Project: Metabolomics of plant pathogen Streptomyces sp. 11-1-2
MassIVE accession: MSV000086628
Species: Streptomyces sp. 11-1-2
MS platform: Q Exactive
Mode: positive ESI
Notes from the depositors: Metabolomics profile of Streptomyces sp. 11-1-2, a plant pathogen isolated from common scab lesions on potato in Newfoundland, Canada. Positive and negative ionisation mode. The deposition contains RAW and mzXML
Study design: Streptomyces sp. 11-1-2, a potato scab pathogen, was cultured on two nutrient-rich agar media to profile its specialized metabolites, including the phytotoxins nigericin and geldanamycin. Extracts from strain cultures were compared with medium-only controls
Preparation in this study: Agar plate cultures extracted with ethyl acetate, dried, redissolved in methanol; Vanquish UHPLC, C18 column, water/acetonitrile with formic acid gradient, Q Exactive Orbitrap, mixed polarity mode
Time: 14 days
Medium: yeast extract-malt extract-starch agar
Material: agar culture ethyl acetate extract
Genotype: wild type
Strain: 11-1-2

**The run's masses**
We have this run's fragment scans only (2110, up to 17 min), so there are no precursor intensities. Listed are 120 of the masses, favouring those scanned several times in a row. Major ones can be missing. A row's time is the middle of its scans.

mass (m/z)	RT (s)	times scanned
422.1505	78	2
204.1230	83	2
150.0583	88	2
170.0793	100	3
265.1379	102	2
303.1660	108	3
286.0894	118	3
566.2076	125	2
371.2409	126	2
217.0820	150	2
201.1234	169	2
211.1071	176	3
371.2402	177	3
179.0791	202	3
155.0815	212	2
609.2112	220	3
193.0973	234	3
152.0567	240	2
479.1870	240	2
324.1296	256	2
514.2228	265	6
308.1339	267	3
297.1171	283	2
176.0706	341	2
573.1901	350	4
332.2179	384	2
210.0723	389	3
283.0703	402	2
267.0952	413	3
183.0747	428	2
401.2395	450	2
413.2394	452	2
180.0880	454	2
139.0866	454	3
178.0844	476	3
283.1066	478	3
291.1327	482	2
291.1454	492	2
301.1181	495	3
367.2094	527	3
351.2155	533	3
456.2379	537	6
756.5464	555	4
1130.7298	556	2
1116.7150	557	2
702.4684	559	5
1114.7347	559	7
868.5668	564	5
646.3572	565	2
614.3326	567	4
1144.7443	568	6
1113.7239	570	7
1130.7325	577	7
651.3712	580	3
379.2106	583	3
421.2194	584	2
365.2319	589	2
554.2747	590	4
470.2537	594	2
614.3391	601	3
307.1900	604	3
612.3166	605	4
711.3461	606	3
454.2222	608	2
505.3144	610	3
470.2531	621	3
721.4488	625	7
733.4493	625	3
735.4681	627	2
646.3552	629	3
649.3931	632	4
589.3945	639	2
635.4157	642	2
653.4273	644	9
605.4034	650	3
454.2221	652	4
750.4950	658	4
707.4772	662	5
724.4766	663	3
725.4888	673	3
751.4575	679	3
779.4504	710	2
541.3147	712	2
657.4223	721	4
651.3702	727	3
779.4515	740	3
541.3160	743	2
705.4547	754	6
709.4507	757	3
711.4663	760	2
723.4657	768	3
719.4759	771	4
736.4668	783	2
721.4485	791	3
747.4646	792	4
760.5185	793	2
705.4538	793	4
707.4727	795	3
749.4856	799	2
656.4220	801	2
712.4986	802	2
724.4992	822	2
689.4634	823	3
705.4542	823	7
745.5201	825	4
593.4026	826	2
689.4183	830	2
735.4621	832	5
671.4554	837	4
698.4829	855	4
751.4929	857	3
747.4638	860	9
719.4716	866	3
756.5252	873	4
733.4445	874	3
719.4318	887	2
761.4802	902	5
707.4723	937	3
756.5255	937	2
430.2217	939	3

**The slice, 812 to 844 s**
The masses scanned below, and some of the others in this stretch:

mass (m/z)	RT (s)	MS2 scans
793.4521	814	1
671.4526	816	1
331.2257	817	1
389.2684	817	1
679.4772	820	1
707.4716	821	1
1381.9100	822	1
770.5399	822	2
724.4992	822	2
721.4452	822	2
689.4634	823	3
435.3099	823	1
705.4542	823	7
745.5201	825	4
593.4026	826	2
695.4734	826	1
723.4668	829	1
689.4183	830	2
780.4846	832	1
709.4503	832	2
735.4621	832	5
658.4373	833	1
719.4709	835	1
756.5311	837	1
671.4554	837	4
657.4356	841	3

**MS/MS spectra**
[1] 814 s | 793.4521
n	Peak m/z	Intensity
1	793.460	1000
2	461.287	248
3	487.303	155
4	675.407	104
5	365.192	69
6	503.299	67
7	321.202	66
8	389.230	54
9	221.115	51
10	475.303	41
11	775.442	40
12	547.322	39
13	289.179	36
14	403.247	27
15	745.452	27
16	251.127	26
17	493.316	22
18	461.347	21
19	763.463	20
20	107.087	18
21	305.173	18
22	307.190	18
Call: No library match. Formula: undetermined. Mass differences fit H2O to 775.442, CH4S to 745.452.

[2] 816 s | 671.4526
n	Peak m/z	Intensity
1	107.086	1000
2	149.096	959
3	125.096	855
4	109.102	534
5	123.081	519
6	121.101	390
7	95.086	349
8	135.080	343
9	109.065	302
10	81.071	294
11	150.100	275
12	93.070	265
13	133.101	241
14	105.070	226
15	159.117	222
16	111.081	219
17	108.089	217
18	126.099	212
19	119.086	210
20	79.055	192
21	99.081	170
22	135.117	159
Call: Ion formula probably C40H63O8+. This ion alone may not settle the call.
Peak assignments:
  159.117 C12H15+
  149.096 C10H13O+
  135.117 C10H15+
  135.080 C9H11O+
  133.101 C10H13+
  125.096 C8H13O+
  123.081 C8H11O+
  121.101 C9H13+
  119.086 C9H11+
  111.081 C7H11O+
  109.102 C8H13+
  109.065 C7H9O+
  107.086 C8H11+
  105.070 C8H9+
  99.081 C6H11O+
  95.086 C7H11+
  93.070 C7H9+
  81.071 C6H9+
  79.055 C6H7+

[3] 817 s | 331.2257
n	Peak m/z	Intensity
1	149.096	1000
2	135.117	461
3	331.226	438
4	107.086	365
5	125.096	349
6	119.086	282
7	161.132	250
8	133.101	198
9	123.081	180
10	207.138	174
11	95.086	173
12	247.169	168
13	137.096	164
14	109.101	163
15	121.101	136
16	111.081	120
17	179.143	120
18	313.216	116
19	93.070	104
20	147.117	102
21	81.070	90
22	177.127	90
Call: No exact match. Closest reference: FA 18:4;O ([M+H-H2O]+ 275.2006), shifted by +56.0262 (+C3H4O). Ion formula C21H31O3+. The formula is firmer than the structure.
Peak assignments:
  331.226 precursor
  313.216 C21H29O2+ loss of H2O
  179.143 C12H19O+
  177.127 C12H17O+
  161.132 C12H17+
  149.096 C10H13O+
  147.117 C11H15+
  137.096 C9H13O+
  135.117 C10H15+
  133.101 C10H13+
  125.096 C8H13O+
  123.081 C8H11O+
  121.101 C9H13+
  119.086 C9H11+
  111.081 C7H11O+
  109.101 C8H13+
  107.086 C8H11+
  95.086 C7H11+
  93.070 C7H9+
  81.070 C6H9+

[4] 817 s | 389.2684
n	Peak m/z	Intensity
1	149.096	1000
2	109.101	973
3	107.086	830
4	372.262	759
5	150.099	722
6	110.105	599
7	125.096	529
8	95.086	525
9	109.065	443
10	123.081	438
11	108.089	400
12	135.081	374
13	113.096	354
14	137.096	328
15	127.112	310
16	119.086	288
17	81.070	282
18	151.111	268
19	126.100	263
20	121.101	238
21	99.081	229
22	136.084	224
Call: Ion formula probably C24H37O4+.
Peak assignments:
  151.111 C10H15O+
  149.096 C10H13O+
  137.096 C9H13O+
  135.081 C9H11O+
  127.112 C8H15O+
  125.096 C8H13O+
  123.081 C8H11O+
  121.101 C9H13+
  119.086 C9H11+
  113.096 C7H13O+
  109.101 C8H13+
  109.065 C7H9O+
  107.086 C8H11+
  99.081 C6H11O+
  95.086 C7H11+
  81.070 C6H9+

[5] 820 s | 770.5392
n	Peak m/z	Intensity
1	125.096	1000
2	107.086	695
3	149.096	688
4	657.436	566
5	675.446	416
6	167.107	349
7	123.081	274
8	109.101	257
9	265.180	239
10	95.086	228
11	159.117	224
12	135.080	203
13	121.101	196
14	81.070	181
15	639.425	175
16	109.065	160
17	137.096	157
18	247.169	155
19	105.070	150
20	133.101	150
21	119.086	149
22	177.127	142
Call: Likely formula C42H72O11 ([M+NH4]+, ion C42H76NO11+).
Peak assignments:
  675.446 C39H63O9+
  657.436 C39H61O8+
  265.180 C16H25O3+
  247.169 C16H23O2+
  177.127 C12H17O+
  167.107 C10H15O2+
  159.117 C12H15+
  149.096 C10H13O+
  137.096 C9H13O+
  135.080 C9H11O+
  133.101 C10H13+
  125.096 C8H13O+
  123.081 C8H11O+
  121.101 C9H13+
  119.086 C9H11+
  109.101 C8H13+
  109.065 C7H9O+
  107.086 C8H11+
  105.070 C8H9+
  95.086 C7H11+
  81.070 C6H9+

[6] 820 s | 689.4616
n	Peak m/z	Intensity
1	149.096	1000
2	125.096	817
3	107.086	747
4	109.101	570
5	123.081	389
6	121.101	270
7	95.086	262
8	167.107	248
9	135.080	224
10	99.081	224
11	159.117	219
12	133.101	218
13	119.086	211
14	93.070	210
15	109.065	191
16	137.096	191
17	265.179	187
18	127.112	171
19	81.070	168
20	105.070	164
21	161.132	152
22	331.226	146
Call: Ion formula C40H65O9+; adduct and structure open.
Peak assignments:
  331.226 C21H31O3+
  265.179 C16H25O3+
  167.107 C10H15O2+
  161.132 C12H17+
  159.117 C12H15+
  149.096 C10H13O+
  137.096 C9H13O+
  135.080 C9H11O+
  133.101 C10H13+
  127.112 C8H15O+
  125.096 C8H13O+
  123.081 C8H11O+
  121.101 C9H13+
  119.086 C9H11+
  109.101 C8H13+
  109.065 C7H9O+
  107.086 C8H11+
  105.070 C8H9+
  99.081 C6H11O+
  95.086 C7H11+
  93.070 C7H9+
  81.070 C6H9+
Ranked candidates:
  Nigericin, COC1CC(CC2CCC(C)C(C(C)C(=O)O)O2)OC2(OC(C)(C3CCC(C)(C4OC(C5OC(O)(CO)C(C)CC5C)CC4C)O3)CC2C)C1C as [M+H-2H2O]+: 29%
  COC1CC(CC2CCC(C)C(C(C)C(=O)O)O2)OC2(OC(C)(C3CCC(C)(C4OC(C5OC(C=O)C(C)CC5C)CC4C)O3)CC2C)C1C as [M+H-H2O]+: 5%
  none of these: 66%

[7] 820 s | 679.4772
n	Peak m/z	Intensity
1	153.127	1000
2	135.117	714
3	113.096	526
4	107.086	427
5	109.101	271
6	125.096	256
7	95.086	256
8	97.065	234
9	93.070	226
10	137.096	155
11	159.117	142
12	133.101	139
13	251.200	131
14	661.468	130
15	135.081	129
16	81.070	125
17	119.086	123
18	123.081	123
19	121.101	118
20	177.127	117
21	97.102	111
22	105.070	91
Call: Ion formula C39H67O9+; adduct and structure open.
Peak assignments:
  661.468 C39H65O8+ loss of H2O
  251.200 C16H27O2+
  177.127 C12H17O+
  159.117 C12H15+
  153.127 C10H17O+
  137.096 C9H13O+
  135.117 C10H15+
  135.081 C9H11O+
  133.101 C10H13+
  125.096 C8H13O+
  123.081 C8H11O+
  121.101 C9H13+
  119.086 C9H11+
  113.096 C7H13O+
  109.101 C8H13+
  107.086 C8H11+
  105.070 C8H9+
  97.102 C7H13+
  97.065 C6H9O+
  95.086 C7H11+
  93.070 C7H9+
  81.070 C6H9+

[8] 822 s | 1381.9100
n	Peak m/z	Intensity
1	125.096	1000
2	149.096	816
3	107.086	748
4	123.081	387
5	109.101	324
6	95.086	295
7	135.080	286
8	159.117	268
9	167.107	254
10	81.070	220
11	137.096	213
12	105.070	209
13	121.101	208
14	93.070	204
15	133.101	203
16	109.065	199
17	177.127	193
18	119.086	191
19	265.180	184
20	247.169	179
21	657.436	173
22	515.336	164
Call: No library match. Formula: undetermined. By mass alone: 159.117 C12H15+, 149.096 C10H13O+, 137.096 C9H13O+, 135.080 C9H11O+, 133.101 C10H13+, 125.096 C8H13O+, 123.081 C8H11O+, 121.101 C9H13+, 119.086 C9H11+, 109.101 C8H13+, 109.065 C7H9O+, 107.086 C8H11+, 105.070 C8H9+, 95.086 C7H11+, 93.070 C7H9+, 81.070 C6H9+.

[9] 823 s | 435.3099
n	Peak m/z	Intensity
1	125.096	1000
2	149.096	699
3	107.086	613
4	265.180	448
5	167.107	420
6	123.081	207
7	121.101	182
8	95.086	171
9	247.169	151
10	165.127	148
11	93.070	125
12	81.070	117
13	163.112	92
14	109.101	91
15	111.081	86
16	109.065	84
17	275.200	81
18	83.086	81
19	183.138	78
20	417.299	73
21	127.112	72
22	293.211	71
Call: Ion formula C26H43O5+; adduct and structure open.
Peak assignments:
  417.299 C26H41O4+ loss of H2O
  293.211 C18H29O3+
  275.200 C18H27O2+
  265.180 C16H25O3+
  247.169 C16H23O2+
  183.138 C11H19O2+
  167.107 C10H15O2+
  165.127 C11H17O+
  163.112 C11H15O+
  149.096 C10H13O+
  127.112 C8H15O+
  125.096 C8H13O+
  123.081 C8H11O+
  121.101 C9H13+
  111.081 C7H11O+
  109.101 C8H13+
  109.065 C7H9O+
  107.086 C8H11+
  95.086 C7H11+
  93.070 C7H9+
  83.086 C6H11+
  81.070 C6H9+

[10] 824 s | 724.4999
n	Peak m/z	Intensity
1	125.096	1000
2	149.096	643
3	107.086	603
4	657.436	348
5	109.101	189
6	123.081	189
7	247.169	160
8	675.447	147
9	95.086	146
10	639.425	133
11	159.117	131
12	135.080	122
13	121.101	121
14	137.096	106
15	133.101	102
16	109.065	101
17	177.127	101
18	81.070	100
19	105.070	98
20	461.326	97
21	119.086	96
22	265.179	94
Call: [M+NH4]+ of C40H66O10; a weak lead is COC1CC(CC2CCC(C)C(C(C)C(=O)O)O2)OC2(OC(C)(C3CCC(C)(C4OC(C5OC(C=O)C(C)CC5C)CC4C)O3)CC2C)C1C or something close to it.
Peak assignments:
  675.447 C39H63O9+
  657.436 C39H61O8+
  639.425 C39H59O7+
  461.326 C28H45O5+
  265.179 C16H25O3+
  247.169 C16H23O2+
  177.127 C12H17O+
  159.117 C12H15+
  149.096 C10H13O+
  137.096 C9H13O+
  135.080 C9H11O+
  133.101 C10H13+
  125.096 C8H13O+
  123.081 C8H11O+
  121.101 C9H13+
  119.086 C9H11+
  109.101 C8H13+
  109.065 C7H9O+
  107.086 C8H11+
  105.070 C8H9+
  95.086 C7H11+
  81.070 C6H9+
Ranked candidates for C40H66O10 [M+NH4]+:
  COC1CC(CC2CCC(C)C(C(C)C(=O)O)O2)OC2(OC(C)(C3CCC(C)(C4OC(C5OC(C=O)C(C)CC5C)CC4C)O3)CC2C)C1C: 43%
  none of these: 57%

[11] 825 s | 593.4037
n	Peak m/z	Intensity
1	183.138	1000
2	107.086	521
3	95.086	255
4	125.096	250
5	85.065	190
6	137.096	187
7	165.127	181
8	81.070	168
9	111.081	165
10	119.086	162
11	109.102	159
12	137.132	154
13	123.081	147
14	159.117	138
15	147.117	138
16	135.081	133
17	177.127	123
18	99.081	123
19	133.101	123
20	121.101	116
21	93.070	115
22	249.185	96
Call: C34H57O8+ fits the precursor's mass; [M+H]+ of C34H56O8. Structure not assigned.
Peak assignments:
  249.185 C16H25O2+
  183.138 C11H19O2+
  177.127 C12H17O+
  165.127 C11H17O+
  159.117 C12H15+
  147.117 C11H15+
  137.132 C10H17+
  137.096 C9H13O+
  135.081 C9H11O+
  133.101 C10H13+
  125.096 C8H13O+
  123.081 C8H11O+
  121.101 C9H13+
  119.086 C9H11+
  111.081 C7H11O+
  109.102 C8H13+
  107.086 C8H11+
  99.081 C6H11O+
  95.086 C7H11+
  93.070 C7H9+
  85.065 C5H9O+
  81.070 C6H9+

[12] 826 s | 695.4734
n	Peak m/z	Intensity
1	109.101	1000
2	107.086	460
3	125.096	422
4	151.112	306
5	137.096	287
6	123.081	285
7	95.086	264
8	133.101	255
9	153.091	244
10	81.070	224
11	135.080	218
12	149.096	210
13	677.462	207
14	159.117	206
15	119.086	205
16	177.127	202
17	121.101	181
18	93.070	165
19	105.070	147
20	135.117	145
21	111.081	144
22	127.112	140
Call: Ion formula probably C39H67O10+.
Peak assignments:
  677.462 C39H65O9+ loss of H2O
  177.127 C12H17O+
  159.117 C12H15+
  153.091 C9H13O2+
  151.112 C10H15O+
  149.096 C10H13O+
  137.096 C9H13O+
  135.117 C10H15+
  135.080 C9H11O+
  133.101 C10H13+
  127.112 C8H15O+
  125.096 C8H13O+
  123.081 C8H11O+
  121.101 C9H13+
  119.086 C9H11+
  111.081 C7H11O+
  109.101 C8H13+
  107.086 C8H11+
  105.070 C8H9+
  95.086 C7H11+
  93.070 C7H9+
  81.070 C6H9+
Ranked candidates for C39H66O10 [M+H]+:
  CC1CC(C)C(O)(CO)OC1C1CC(C)C(C2(C)CCC(C3(C)CC(C)C4(OC(CC5CCC(C)C(C(C)C(=O)O)O5)CCC4C)O3)O2)O1: 4%
  COC1CC(CC2CCC(C)C(C(C)C(=O)O)O2)OC2(OC(C)(C3CCC(C)(C4OC(C5OC(O)C(C)CC5C)CC4C)O3)CC2C)C1C: 4%
  CC(=CC(C)C(=O)O)CCC(O)CC1CC(O)C(C)C2(O1)OC(C)(C1CCC(C)(C3OC(C4OC(CO)C(C)CC4C)CC3C)O1)CC2C: 4%
  none of these: 88%

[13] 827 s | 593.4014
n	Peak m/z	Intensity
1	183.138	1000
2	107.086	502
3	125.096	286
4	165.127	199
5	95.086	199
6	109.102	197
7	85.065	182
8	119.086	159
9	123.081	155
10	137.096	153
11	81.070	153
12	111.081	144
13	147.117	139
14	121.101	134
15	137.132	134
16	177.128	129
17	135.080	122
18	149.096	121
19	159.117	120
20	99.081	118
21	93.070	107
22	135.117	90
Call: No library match. Formula candidates: C29H57N2O10+ 0.32. By mass alone: 165.127 C11H17O+, 159.117 C12H15+, 149.096 C10H13O+, 147.117 C11H15+, 137.132 C10H17+, 137.096 C9H13O+, 135.117 C10H15+, 135.080 C9H11O+, 125.096 C8H13O+, 123.081 C8H11O+, 121.101 C9H13+, 119.086 C9H11+, 111.081 C7H11O+, 109.102 C8H13+, 107.086 C8H11+, 99.081 C6H11O+, 95.086 C7H11+, 93.070 C7H9+, 85.065 C5H9O+, 81.070 C6H9+.

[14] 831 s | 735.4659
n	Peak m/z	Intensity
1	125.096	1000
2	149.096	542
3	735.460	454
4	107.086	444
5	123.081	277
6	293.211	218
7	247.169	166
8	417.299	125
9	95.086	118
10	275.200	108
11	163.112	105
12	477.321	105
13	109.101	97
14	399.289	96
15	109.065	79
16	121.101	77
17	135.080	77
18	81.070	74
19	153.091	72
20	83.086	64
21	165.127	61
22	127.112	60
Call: Ion formula probably C41H67O11+. This ion alone may not settle the call.
Peak assignments:
  477.321 C28H45O6+
  399.289 C26H39O3+
  293.211 C18H29O3+
  275.200 C18H27O2+
  247.169 C16H23O2+
  165.127 C11H17O+
  163.112 C11H15O+
  153.091 C9H13O2+
  149.096 C10H13O+
  135.080 C9H11O+
  127.112 C8H15O+
  125.096 C8H13O+
  123.081 C8H11O+
  121.101 C9H13+
  109.101 C8H13+
  109.065 C7H9O+
  107.086 C8H11+
  95.086 C7H11+
  83.086 C6H11+
  81.070 C6H9+

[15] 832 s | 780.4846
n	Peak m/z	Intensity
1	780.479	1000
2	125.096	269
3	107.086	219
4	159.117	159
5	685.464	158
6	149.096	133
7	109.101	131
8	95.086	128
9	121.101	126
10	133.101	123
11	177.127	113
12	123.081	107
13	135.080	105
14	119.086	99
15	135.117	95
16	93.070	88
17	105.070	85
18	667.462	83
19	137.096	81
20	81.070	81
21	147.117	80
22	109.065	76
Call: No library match. Formula: undetermined. By mass alone: 159.117 C12H15+, 149.096 C10H13O+, 147.117 C11H15+, 137.096 C9H13O+, 135.117 C10H15+, 135.080 C9H11O+, 133.101 C10H13+, 125.096 C8H13O+, 123.081 C8H11O+, 121.101 C9H13+, 119.086 C9H11+, 109.101 C8H13+, 109.065 C7H9O+, 107.086 C8H11+, 105.070 C8H9+, 95.086 C7H11+, 93.070 C7H9+, 81.070 C6H9+.

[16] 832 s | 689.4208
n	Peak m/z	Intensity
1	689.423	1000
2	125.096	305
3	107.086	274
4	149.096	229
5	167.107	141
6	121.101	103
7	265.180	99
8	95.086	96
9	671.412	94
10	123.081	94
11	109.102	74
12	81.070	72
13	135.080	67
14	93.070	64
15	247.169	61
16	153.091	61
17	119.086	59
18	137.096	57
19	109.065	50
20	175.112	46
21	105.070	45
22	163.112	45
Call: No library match. Formula candidates: C46H57O5+ 0.44; C34H61N2O12+ 0.21. Mass differences fit H2O to 671.412. By mass alone: 163.112 C11H15O+, 149.096 C10H13O+, 137.096 C9H13O+, 135.080 C9H11O+, 125.096 C8H13O+, 123.081 C8H11O+, 121.101 C9H13+, 119.086 C9H11+, 109.102 C8H13+, 109.065 C7H9O+, 107.086 C8H11+, 105.070 C8H9+, 95.086 C7H11+, 93.070 C7H9+, 81.070 C6H9+.

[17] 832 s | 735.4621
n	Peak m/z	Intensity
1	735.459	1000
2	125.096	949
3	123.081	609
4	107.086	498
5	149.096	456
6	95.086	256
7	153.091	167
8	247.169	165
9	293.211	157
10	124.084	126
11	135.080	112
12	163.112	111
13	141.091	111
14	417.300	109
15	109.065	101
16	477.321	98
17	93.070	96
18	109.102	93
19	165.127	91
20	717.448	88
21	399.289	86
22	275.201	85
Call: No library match. Formula candidates: C48H63O6+ 0.70. If right, neutral C48H62O6, [M+H]+. Under C48H63O6+: assigned ions: 477.321 C28H45O6+, 417.300 C26H41O4+, 399.289 C26H39O3+, 293.211 C18H29O3+, 275.201 C18H27O2+, 247.169 C16H23O2+, 165.127 C11H17O+, 163.112 C11H15O+, 153.091 C9H13O2+, 149.096 C10H13O+, 141.091 C8H13O2+, 135.080 C9H11O+, 125.096 C8H13O+, 123.081 C8H11O+, 109.102 C8H13+, 109.065 C7H9O+, 107.086 C8H11+, 95.086 C7H11+, 93.070 C7H9+.

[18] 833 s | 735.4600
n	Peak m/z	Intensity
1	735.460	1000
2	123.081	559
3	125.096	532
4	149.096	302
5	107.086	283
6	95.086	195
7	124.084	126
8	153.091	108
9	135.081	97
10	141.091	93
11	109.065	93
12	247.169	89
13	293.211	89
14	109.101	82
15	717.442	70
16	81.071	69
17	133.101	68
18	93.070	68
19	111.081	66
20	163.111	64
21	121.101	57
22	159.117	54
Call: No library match. Formula: undetermined. By mass alone: 159.117 C12H15+, 149.096 C10H13O+, 141.091 C8H13O2+, 135.081 C9H11O+, 125.096 C8H13O+, 123.081 C8H11O+, 121.101 C9H13+, 111.081 C7H11O+, 109.101 C8H13+, 109.065 C7H9O+, 107.086 C8H11+, 95.086 C7H11+, 93.070 C7H9+.

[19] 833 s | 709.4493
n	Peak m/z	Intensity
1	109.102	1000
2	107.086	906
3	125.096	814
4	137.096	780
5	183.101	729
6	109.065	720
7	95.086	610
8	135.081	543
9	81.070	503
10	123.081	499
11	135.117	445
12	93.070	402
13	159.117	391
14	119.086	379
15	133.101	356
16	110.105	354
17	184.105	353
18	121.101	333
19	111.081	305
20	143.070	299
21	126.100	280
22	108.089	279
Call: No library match. Formula candidates: C37H66NaO11+ 0.30. By mass alone: 159.117 C12H15+, 143.070 C7H11O3+, 137.096 C9H13O+, 135.117 C10H15+, 135.081 C9H11O+, 133.101 C10H13+, 125.096 C8H13O+, 123.081 C8H11O+, 121.101 C9H13+, 119.086 C9H11+, 111.081 C7H11O+, 109.102 C8H13+, 109.065 C7H9O+, 107.086 C8H11+, 95.086 C7H11+, 93.070 C7H9+, 81.070 C6H9+.

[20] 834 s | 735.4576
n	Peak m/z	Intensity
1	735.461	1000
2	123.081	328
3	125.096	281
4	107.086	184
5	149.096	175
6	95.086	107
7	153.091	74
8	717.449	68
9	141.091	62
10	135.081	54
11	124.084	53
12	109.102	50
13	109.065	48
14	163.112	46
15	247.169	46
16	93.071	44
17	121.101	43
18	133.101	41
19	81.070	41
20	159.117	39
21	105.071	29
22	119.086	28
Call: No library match. Formula candidates: C43H63N2O8+ 0.60. If right, neutral C43H62N2O8, [M+H]+. Under C43H63N2O8+: assigned product ions: 717.449 C43H61N2O7+, 247.169 C16H23O2+, 163.112 C11H15O+, 159.117 C12H15+, 153.091 C9H13O2+, 149.096 C10H13O+, 141.091 C8H13O2+, 135.081 C9H11O+, 133.101 C10H13+, 125.096 C8H13O+, 123.081 C8H11O+, 121.101 C9H13+, 119.086 C9H11+, 109.102 C8H13+, 109.065 C7H9O+, 107.086 C8H11+, 105.071 C8H9+, 95.086 C7H11+, 93.071 C7H9+, 81.070 C6H9+. Mass differences fit H2O to 717.449.

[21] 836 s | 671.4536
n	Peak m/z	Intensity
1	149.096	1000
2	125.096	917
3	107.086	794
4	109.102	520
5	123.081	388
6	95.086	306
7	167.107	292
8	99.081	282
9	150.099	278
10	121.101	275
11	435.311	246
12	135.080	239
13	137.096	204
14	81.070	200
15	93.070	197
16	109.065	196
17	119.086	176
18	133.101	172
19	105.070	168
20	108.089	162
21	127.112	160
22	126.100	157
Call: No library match. Formula: undetermined. By mass alone: 149.096 C10H13O+, 137.096 C9H13O+, 135.080 C9H11O+, 133.101 C10H13+, 127.112 C8H15O+, 125.096 C8H13O+, 123.081 C8H11O+, 121.101 C9H13+, 119.086 C9H11+, 109.102 C8H13+, 109.065 C7H9O+, 107.086 C8H11+, 105.070 C8H9+, 99.081 C6H11O+, 95.086 C7H11+, 93.070 C7H9+, 81.070 C6H9+.

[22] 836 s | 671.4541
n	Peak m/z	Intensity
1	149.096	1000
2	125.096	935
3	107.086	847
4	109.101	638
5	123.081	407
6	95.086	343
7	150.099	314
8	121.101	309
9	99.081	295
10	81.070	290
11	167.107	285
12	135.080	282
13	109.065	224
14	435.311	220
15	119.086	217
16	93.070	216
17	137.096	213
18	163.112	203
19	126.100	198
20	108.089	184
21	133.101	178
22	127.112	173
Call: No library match. Formula: undetermined. By mass alone: 163.112 C11H15O+, 149.096 C10H13O+, 137.096 C9H13O+, 135.080 C9H11O+, 133.101 C10H13+, 127.112 C8H15O+, 125.096 C8H13O+, 123.081 C8H11O+, 121.101 C9H13+, 119.086 C9H11+, 109.101 C8H13+, 109.065 C7H9O+, 107.086 C8H11+, 99.081 C6H11O+, 95.086 C7H11+, 93.070 C7H9+, 81.070 C6H9+.

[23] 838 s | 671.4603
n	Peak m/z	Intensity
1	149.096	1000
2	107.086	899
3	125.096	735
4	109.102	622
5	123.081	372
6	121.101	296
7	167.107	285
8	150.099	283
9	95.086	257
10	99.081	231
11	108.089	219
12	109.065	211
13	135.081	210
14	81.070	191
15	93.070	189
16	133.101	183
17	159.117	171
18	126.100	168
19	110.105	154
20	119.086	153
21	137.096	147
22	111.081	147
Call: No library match. Formula candidates: C32H68N2O10P+ 0.12. By mass alone: 159.117 C12H15+, 149.096 C10H13O+, 137.096 C9H13O+, 135.081 C9H11O+, 133.101 C10H13+, 125.096 C8H13O+, 123.081 C8H11O+, 121.101 C9H13+, 119.086 C9H11+, 111.081 C7H11O+, 109.102 C8H13+, 109.065 C7H9O+, 107.086 C8H11+, 99.081 C6H11O+, 95.086 C7H11+, 93.070 C7H9+, 81.070 C6H9+.

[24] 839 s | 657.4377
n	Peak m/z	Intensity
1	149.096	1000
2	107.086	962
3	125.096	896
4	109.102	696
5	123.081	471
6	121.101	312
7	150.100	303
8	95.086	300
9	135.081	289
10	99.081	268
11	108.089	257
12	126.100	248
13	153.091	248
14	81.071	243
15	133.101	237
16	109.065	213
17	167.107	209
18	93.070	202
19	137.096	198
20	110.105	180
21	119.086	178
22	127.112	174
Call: [M+H]+ of C39H60O8; a weak lead is C=CC=CCCC1OC2CCC3(C)OC4C(O)CC5(C)OC(CCC=C(C)C(C)=CC=O)C(C)CC5OC4CC3OC2CCC1(C)O or something close to it.
Peak assignments:
  167.107 C10H15O2+
  153.091 C9H13O2+
  149.096 C10H13O+
  137.096 C9H13O+
  135.081 C9H11O+
  133.101 C10H13+
  127.112 C8H15O+
  125.096 C8H13O+
  123.081 C8H11O+
  121.101 C9H13+
  119.086 C9H11+
  109.102 C8H13+
  109.065 C7H9O+
  107.086 C8H11+
  99.081 C6H11O+
  95.086 C7H11+
  93.070 C7H9+
  81.071 C6H9+
Ranked candidates for C39H60O8 [M+H]+:
  C=CC=CCCC1OC2CCC3(C)OC4C(O)CC5(C)OC(CCC=C(C)C(C)=CC=O)C(C)CC5OC4CC3OC2CCC1(C)O: 21%
  C=CC=CCCC1CC(C)(O)CC2OC3CC4OC5CC(C)C(CCC=C(C)C(C)=CC=O)OC5(C)CC(O)C4OC3(C)CCC2O1: 10%
  none of these: 69%

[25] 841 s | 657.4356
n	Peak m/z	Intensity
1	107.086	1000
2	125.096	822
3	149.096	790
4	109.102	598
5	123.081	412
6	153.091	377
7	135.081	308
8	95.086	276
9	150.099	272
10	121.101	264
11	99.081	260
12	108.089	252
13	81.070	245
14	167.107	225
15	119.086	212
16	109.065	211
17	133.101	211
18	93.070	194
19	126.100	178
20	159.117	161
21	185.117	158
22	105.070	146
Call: [M+H]+ of C39H60O8; a weak lead is C=CC=CCCC1OC2CCC3(C)OC4C(O)CC5(C)OC(CCC=C(C)C(C)=CC=O)C(C)CC5OC4CC3OC2CCC1(C)O or something close to it.
Peak assignments:
  185.117 C10H17O3+
  167.107 C10H15O2+
  159.117 C12H15+
  153.091 C9H13O2+
  149.096 C10H13O+
  135.081 C9H11O+
  133.101 C10H13+
  125.096 C8H13O+
  123.081 C8H11O+
  121.101 C9H13+
  119.086 C9H11+
  109.102 C8H13+
  109.065 C7H9O+
  107.086 C8H11+
  105.070 C8H9+
  99.081 C6H11O+
  95.086 C7H11+
  93.070 C7H9+
  81.070 C6H9+
Ranked candidates for C39H60O8 [M+H]+:
  C=CC=CCCC1OC2CCC3(C)OC4C(O)CC5(C)OC(CCC=C(C)C(C)=CC=O)C(C)CC5OC4CC3OC2CCC1(C)O: 21%
  C=CC=CCCC1CC(C)(O)CC2OC3CC4OC5CC(C)C(CCC=C(C)C(C)=CC=O)OC5(C)CC(O)C4OC3(C)CCC2O1: 10%
  none of these: 69%

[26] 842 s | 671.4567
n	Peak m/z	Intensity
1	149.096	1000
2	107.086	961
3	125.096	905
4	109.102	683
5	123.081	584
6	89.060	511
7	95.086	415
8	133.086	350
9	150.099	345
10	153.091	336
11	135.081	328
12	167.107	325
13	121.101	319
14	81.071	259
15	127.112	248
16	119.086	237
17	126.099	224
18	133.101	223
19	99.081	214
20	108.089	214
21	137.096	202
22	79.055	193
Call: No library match. Formula candidates: C33H67O13+ 0.29. By mass alone: 167.107 C10H15O2+, 153.091 C9H13O2+, 149.096 C10H13O+, 137.096 C9H13O+, 135.081 C9H11O+, 133.101 C10H13+, 133.086 C6H13O3+, 127.112 C8H15O+, 125.096 C8H13O+, 123.081 C8H11O+, 121.101 C9H13+, 119.086 C9H11+, 109.102 C8H13+, 107.086 C8H11+, 99.081 C6H11O+, 95.086 C7H11+, 89.060 C4H9O2+.

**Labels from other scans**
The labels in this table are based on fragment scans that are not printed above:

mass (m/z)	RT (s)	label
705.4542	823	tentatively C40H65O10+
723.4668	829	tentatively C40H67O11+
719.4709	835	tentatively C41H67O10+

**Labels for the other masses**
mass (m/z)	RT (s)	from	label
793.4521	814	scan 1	not assigned
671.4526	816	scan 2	tentatively C40H63O8+
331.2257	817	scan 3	C21H31O3+
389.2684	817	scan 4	tentatively C24H37O4+
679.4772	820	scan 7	C39H67O9+
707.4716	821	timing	probably [M+H]+ of the molecule that gives 724.4992 (C40H66O10)
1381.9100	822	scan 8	not assigned
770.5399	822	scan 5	probably C42H72O11 [M+NH4]+
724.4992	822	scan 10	tentatively COC1CC(CC2CCC(C)C(C(C)C(=O)O)O2)OC2(OC(C)(C3CCC(C)(C4OC(C5OC(C=O)C(C)CC5C)CC4C)O3)CC2C)C1C or an isomer, C40H66O10 [M+NH4]+
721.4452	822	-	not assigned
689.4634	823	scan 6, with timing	probably [M+H-H2O]+ of the molecule that gives 724.4992 (C40H66O10)
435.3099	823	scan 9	C26H43O5+
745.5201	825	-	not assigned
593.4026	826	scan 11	probably C34H56O8 [M+H]+
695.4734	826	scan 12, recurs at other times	tentatively C39H67O10+ (perhaps background, or a peak's tail)
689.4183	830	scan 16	not assigned
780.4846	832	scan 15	not assigned
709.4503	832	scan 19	not assigned
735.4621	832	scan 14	tentatively C41H67O11+
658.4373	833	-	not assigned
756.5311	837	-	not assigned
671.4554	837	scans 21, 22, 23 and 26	not assigned
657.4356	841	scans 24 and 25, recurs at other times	tentatively C=CC=CCCC1OC2CCC3(C)OC4C(O)CC5(C)OC(CCC=C(C)C(C)=CC=O)C(C)CC5OC4CC3OC2CCC1(C)O or an isomer, C39H60O8 [M+H]+ (perhaps background, or a peak's tail)

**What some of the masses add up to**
- At 822 s, 3 masses probably come from one molecule, tentatively COC1CC(CC2CCC(C)C(C(C)C(=O)O)O2)OC2(OC(C)(C3CCC(C)(C4OC(C5OC(C=O)C(C)CC5C)CC4C)O3)CC2C)C1C or an isomer (C40H66O10): 724.4992 [M+NH4]+, 707.4716 [M+H]+ and 689.4634 [M+H-H2O]+.